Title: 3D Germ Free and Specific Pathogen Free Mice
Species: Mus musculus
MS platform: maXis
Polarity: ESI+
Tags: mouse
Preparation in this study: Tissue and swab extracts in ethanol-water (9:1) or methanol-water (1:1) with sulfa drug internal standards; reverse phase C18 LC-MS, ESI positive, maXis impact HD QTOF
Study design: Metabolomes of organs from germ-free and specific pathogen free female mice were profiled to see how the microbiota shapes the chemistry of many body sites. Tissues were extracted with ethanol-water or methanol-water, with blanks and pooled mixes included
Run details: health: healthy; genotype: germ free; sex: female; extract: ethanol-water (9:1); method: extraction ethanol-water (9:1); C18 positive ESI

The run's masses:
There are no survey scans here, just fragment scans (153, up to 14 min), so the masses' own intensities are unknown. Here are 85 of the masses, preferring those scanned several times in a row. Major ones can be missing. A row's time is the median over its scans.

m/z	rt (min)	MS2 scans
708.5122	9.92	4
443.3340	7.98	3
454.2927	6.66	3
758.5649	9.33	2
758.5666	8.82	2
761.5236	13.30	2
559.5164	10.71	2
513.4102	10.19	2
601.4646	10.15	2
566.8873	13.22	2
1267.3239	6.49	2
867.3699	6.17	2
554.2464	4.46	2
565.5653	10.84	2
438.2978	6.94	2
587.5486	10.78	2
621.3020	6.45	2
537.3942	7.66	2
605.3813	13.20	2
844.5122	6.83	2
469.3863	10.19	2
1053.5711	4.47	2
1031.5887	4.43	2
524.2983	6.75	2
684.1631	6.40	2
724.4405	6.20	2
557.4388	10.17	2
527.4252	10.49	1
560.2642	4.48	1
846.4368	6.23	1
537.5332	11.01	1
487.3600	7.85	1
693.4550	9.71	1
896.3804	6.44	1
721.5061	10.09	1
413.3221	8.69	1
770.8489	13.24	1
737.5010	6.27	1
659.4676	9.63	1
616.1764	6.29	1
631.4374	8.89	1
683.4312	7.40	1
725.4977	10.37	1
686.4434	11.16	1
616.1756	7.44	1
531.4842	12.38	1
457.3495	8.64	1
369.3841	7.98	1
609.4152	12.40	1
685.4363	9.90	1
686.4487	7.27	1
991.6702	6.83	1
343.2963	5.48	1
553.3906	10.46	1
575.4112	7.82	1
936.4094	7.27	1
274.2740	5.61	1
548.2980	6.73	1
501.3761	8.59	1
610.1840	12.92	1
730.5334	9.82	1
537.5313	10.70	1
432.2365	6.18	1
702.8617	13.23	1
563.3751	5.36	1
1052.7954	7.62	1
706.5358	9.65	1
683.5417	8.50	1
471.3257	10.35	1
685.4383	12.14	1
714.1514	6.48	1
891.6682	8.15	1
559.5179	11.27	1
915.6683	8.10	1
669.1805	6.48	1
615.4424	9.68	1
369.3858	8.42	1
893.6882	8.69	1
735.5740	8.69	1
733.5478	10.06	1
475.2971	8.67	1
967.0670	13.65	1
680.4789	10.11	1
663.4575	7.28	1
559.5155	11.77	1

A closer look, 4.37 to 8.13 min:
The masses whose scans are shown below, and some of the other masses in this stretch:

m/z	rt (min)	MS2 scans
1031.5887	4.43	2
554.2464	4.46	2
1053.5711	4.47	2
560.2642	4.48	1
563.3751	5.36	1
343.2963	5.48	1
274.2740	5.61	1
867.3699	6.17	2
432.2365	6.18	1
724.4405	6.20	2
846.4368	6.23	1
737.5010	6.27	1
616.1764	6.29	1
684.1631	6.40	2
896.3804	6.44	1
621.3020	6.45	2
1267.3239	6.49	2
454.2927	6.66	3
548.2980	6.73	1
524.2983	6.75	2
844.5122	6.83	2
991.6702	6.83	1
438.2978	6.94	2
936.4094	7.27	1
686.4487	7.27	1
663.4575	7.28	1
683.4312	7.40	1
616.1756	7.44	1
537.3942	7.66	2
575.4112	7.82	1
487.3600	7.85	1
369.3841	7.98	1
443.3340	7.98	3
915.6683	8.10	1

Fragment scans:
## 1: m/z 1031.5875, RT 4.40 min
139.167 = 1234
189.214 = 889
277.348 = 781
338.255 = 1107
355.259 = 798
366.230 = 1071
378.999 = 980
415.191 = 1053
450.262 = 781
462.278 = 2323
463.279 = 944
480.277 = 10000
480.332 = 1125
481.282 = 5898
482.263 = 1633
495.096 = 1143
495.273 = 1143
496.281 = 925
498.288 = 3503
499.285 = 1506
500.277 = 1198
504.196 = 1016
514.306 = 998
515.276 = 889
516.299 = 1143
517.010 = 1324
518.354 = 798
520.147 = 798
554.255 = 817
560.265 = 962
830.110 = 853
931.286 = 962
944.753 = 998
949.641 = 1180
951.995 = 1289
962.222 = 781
Ion formula C52H91N2O14S2+; adduct and structure open. (p = 0.93). Likely class: Steroids and steroid derivatives.
Fragment ions: 949.641 C52H89N2O13+; 514.306 C23H48NO9S+; 462.278 C33H36NO+; 355.259 C19H35N2O4+; 338.255 C16H36NO6+

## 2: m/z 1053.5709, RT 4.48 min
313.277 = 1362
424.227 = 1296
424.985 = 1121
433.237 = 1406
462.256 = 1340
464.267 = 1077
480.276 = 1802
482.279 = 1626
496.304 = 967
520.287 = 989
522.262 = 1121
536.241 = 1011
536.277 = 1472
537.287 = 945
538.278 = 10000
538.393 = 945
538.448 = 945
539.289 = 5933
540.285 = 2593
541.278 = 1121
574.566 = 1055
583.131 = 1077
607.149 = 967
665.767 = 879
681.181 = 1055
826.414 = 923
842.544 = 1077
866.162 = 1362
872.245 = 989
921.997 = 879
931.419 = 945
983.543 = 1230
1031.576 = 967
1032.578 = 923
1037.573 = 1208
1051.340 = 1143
Best ion formula, uncertain: C52H90N2NaO14S2+. Some main peaks are unassigned, so the spectrum may be mixed.

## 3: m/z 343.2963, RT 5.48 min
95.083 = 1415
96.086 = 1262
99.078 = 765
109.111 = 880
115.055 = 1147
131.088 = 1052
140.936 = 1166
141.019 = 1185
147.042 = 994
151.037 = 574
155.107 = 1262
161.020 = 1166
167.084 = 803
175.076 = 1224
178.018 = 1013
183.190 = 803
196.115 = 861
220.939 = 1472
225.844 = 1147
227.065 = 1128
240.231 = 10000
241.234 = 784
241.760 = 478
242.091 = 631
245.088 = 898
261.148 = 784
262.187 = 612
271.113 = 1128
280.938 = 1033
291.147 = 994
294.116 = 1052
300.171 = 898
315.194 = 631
Best ion formula, uncertain: C19H39N2O3+. Some main peaks are unassigned, so the spectrum may be mixed.

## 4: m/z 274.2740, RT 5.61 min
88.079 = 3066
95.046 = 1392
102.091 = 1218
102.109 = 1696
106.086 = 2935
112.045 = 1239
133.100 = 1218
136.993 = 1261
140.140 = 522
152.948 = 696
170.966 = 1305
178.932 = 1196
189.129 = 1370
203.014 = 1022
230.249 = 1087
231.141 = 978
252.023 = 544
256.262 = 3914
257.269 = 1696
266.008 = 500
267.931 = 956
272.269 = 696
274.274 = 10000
Ion formula C16H36NO2+; adduct and structure open.

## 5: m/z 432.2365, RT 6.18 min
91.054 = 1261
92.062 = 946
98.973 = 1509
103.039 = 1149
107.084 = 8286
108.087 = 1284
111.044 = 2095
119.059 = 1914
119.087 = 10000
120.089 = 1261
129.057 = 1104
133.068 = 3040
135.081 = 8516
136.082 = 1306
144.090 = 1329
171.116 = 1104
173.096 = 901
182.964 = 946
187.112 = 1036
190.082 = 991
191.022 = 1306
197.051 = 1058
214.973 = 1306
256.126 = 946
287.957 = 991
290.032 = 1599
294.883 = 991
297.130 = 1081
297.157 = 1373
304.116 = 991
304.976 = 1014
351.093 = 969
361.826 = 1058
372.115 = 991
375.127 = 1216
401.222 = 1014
Best ion formula, uncertain: C24H34NO6+.

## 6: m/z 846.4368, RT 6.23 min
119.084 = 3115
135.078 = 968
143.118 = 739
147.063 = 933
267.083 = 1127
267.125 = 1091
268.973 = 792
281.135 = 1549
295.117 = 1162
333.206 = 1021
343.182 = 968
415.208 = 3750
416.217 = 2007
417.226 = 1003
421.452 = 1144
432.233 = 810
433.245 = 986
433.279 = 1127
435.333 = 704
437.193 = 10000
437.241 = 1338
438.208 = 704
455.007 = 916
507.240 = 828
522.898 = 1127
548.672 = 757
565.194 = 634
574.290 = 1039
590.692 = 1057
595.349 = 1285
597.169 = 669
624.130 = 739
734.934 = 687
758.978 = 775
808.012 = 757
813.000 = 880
Best ion formula, uncertain: C48H64NO12+. Another ion of the same compound would help confirm this.

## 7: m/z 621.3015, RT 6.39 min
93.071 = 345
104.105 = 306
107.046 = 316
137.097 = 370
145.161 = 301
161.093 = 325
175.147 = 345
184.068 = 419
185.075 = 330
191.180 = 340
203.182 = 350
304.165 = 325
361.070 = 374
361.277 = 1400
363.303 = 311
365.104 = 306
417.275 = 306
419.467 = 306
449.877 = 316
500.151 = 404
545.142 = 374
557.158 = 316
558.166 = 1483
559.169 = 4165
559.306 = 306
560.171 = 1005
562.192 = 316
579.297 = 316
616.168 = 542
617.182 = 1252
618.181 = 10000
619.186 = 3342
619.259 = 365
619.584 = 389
Best ion formula, uncertain: C34H46NaO9+. This scan alone may not settle the call. Some main peaks are unassigned, so the spectrum may be mixed.

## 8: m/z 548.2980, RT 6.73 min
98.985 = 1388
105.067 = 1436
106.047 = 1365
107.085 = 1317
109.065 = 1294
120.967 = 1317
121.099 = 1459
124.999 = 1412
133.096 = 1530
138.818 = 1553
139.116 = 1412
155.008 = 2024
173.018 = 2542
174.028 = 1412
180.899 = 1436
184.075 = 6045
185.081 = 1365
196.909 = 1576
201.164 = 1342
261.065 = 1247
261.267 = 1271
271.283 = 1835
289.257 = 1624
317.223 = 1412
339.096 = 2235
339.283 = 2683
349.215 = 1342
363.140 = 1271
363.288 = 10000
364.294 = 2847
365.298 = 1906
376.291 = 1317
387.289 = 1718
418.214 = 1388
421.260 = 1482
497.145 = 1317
Tentatively the lipid LPS 20:3 (C26H46NO9P, [M+H]+). (p = 0.52).
Fragment ions: 421.260 C24H37O6+; 418.214 C23H33NO4P+; 387.289 C25H39O3+; 363.288 C23H39O3+; 317.223 C17H34O3P+; 261.065 C13H11NO5+•; 201.164 C15H21+; 184.075 C12H10NO+; 124.999 C2H6O4P+; 109.065 C7H9O+; 107.085 C8H11+

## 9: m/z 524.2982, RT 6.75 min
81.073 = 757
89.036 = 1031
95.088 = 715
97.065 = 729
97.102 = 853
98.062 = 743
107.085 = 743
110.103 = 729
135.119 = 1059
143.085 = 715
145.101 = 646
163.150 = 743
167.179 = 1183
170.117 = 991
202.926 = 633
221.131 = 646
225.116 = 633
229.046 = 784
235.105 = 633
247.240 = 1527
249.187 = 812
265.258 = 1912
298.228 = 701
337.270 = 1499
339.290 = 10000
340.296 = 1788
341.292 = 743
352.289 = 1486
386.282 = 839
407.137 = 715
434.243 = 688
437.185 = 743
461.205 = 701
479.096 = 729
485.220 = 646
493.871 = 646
Ion formula C24H47NO9P+; adduct and structure open. (p = 0.96). Likely class: Glycerophospholipids.
Fragment ions: 386.282 C21H41NO3P+; 339.290 C21H39O3+; 229.046 C6H14O7P+; 170.117 C9H16NO2+; 167.179 C12H23+; 145.101 C11H13+; 143.085 C11H11+; 107.085 C8H11+; 97.102 C7H13+; 97.065 C6H9O+

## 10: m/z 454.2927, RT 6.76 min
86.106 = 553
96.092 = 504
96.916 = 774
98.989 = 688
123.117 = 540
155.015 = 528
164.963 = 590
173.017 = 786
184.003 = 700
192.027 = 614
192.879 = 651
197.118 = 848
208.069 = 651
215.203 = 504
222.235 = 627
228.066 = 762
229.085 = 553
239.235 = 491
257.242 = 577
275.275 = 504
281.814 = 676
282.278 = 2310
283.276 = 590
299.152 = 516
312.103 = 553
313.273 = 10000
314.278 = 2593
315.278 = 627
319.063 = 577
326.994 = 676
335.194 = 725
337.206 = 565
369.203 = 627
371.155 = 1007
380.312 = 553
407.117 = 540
Level 3: LPE 16:0 | C21H44NO7P | [M+H]+. Branching and the place of the chain on the backbone are not determined.
Fragment ions: 369.203 C16H34O7P+; 313.273 C19H37O3+; 282.278 C18H36NO+; 197.118 C11H17O3+; 192.027 C2H11NO7P+; 123.117 C9H15+

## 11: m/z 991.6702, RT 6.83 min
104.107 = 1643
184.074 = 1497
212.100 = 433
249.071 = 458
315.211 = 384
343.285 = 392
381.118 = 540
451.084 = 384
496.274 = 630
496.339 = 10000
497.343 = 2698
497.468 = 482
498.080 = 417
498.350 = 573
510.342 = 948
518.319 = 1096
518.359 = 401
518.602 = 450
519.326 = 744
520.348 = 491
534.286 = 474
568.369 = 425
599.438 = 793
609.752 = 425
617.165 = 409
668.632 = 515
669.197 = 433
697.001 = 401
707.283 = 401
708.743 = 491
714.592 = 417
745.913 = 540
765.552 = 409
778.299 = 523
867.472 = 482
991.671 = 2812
Ion formula C48H101N2O14P2+; adduct and structure open. This scan alone may not settle the call. (p = 0.95).
Fragment ions: 991.671 C48H101N2O14P2+ precursor; 668.632 C45H82NO2+; 568.369 C27H54NO11+; 518.359 C27H53NO6P+; 497.468 C30H61N2O3+; 184.074 C5H15NO4P+; 104.107 C5H14NO+

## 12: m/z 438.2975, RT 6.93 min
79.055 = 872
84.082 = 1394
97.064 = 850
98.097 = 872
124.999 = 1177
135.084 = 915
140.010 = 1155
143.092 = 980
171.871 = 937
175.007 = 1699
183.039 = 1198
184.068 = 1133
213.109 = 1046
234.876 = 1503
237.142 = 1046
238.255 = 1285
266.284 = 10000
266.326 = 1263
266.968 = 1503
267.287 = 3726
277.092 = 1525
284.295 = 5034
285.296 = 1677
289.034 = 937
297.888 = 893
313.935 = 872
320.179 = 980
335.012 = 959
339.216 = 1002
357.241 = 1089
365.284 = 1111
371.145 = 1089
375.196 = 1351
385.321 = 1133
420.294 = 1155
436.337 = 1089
Best ion formula, uncertain: C21H45NO6P+.

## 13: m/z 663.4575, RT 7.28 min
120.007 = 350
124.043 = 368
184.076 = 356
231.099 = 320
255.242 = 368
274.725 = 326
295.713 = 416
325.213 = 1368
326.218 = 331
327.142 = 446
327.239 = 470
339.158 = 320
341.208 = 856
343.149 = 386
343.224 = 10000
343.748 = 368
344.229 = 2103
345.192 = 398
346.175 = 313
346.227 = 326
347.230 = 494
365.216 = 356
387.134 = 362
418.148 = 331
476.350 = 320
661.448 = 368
Ion formula C40H64NaO6+; adduct and structure open. This scan alone may not settle the call. (p = 0.95).
Fragment ions: 343.224 C20H32NaO3+; 341.208 C20H30NaO3+; 325.213 C20H30NaO2+

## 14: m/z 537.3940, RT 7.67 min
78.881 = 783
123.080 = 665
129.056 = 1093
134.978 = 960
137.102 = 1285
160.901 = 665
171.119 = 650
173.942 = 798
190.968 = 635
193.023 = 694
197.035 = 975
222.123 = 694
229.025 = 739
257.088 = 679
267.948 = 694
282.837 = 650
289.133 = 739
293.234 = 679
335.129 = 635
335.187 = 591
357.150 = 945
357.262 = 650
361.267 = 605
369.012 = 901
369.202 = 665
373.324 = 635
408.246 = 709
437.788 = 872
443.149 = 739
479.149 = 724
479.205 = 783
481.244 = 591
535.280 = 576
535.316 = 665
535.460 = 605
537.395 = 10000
Best ion formula, uncertain: C35H53O4+. This scan alone may not settle the call.

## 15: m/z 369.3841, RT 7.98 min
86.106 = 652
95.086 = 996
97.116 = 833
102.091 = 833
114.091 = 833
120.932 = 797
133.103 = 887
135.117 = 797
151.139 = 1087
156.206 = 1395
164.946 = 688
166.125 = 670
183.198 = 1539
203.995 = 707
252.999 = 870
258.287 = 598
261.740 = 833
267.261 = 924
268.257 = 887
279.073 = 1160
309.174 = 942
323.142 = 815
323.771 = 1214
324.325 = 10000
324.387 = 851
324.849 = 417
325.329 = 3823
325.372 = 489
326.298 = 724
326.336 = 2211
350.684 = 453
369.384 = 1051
C23H49N2O+; most likely C23H48N2O as [M+H]+. No structure assigned. (p = 0.85).
Fragment ions: 369.384 C23H49N2O+ precursor; 324.325 C21H42NO+; 135.117 C10H15+; 114.091 C6H12NO+; 102.091 C5H12NO+; 95.086 C7H11+
Candidates for C23H48N2O [M+H]+, with the chance of each: Stearamidopropyl dimethylamine, CCCCCCCCCCCCCCCCCC(=O)NCCCN(C)C, p=0.46; N-[3-(dimethylamino)propyl]-16-methylheptadecanamide, CC(C)CCCCCCCCCCCCCCC(=O)NCCCN(C)C, p=0.13; N-[1-(dimethylamino)propan-2-yl]octadecanamide, CCCCCCCCCCCCCCCCCC(=O)NC(C)CN(C)C, p=0.05; none of these, p=0.36

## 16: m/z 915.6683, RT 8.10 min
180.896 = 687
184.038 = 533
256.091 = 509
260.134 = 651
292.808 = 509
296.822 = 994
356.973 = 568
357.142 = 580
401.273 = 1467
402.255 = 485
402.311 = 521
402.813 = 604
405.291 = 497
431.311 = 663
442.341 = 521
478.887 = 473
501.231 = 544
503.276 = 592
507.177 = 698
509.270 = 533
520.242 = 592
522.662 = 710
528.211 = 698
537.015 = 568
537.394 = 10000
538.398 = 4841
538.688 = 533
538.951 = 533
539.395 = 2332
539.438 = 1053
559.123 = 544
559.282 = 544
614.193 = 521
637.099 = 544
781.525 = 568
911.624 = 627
Best ion formula, uncertain: C56H92NaO8+. (p = 0.60).
Fragment ions: 431.311 C25H44NaO4+

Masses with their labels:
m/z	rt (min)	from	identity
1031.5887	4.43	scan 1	C52H91N2O14S2+
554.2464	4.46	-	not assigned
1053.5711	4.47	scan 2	tentatively C52H90N2NaO14S2+ (the spectrum may be mixed)
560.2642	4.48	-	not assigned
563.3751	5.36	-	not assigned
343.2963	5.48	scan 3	tentatively C19H39N2O3+ (the spectrum may be mixed)
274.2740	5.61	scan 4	probably C16H36NO2+
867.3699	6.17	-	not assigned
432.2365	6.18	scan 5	tentatively C24H34NO6+
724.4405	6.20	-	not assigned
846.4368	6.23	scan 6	tentatively C48H64NO12+
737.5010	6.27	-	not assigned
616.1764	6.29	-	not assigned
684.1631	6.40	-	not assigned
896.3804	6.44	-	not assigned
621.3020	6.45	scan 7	tentatively C34H46NaO9+ (the spectrum may be mixed)
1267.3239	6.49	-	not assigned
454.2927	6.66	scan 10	LPE 16:0, C21H44NO7P [M+H]+
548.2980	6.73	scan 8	tentatively LPS 20:3, C26H46NO9P [M+H]+
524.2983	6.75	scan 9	C24H47NO9P+
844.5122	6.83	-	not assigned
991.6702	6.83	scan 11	probably C48H101N2O14P2+
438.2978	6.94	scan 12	tentatively C21H45NO6P+
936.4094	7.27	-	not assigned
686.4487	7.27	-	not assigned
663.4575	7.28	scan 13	probably C40H64NaO6+
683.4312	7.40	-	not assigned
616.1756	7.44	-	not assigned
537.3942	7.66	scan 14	tentatively C35H53O4+
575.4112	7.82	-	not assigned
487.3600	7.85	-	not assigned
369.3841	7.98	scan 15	probably C23H48N2O [M+H]+
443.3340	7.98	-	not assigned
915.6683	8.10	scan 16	tentatively C56H92NaO8+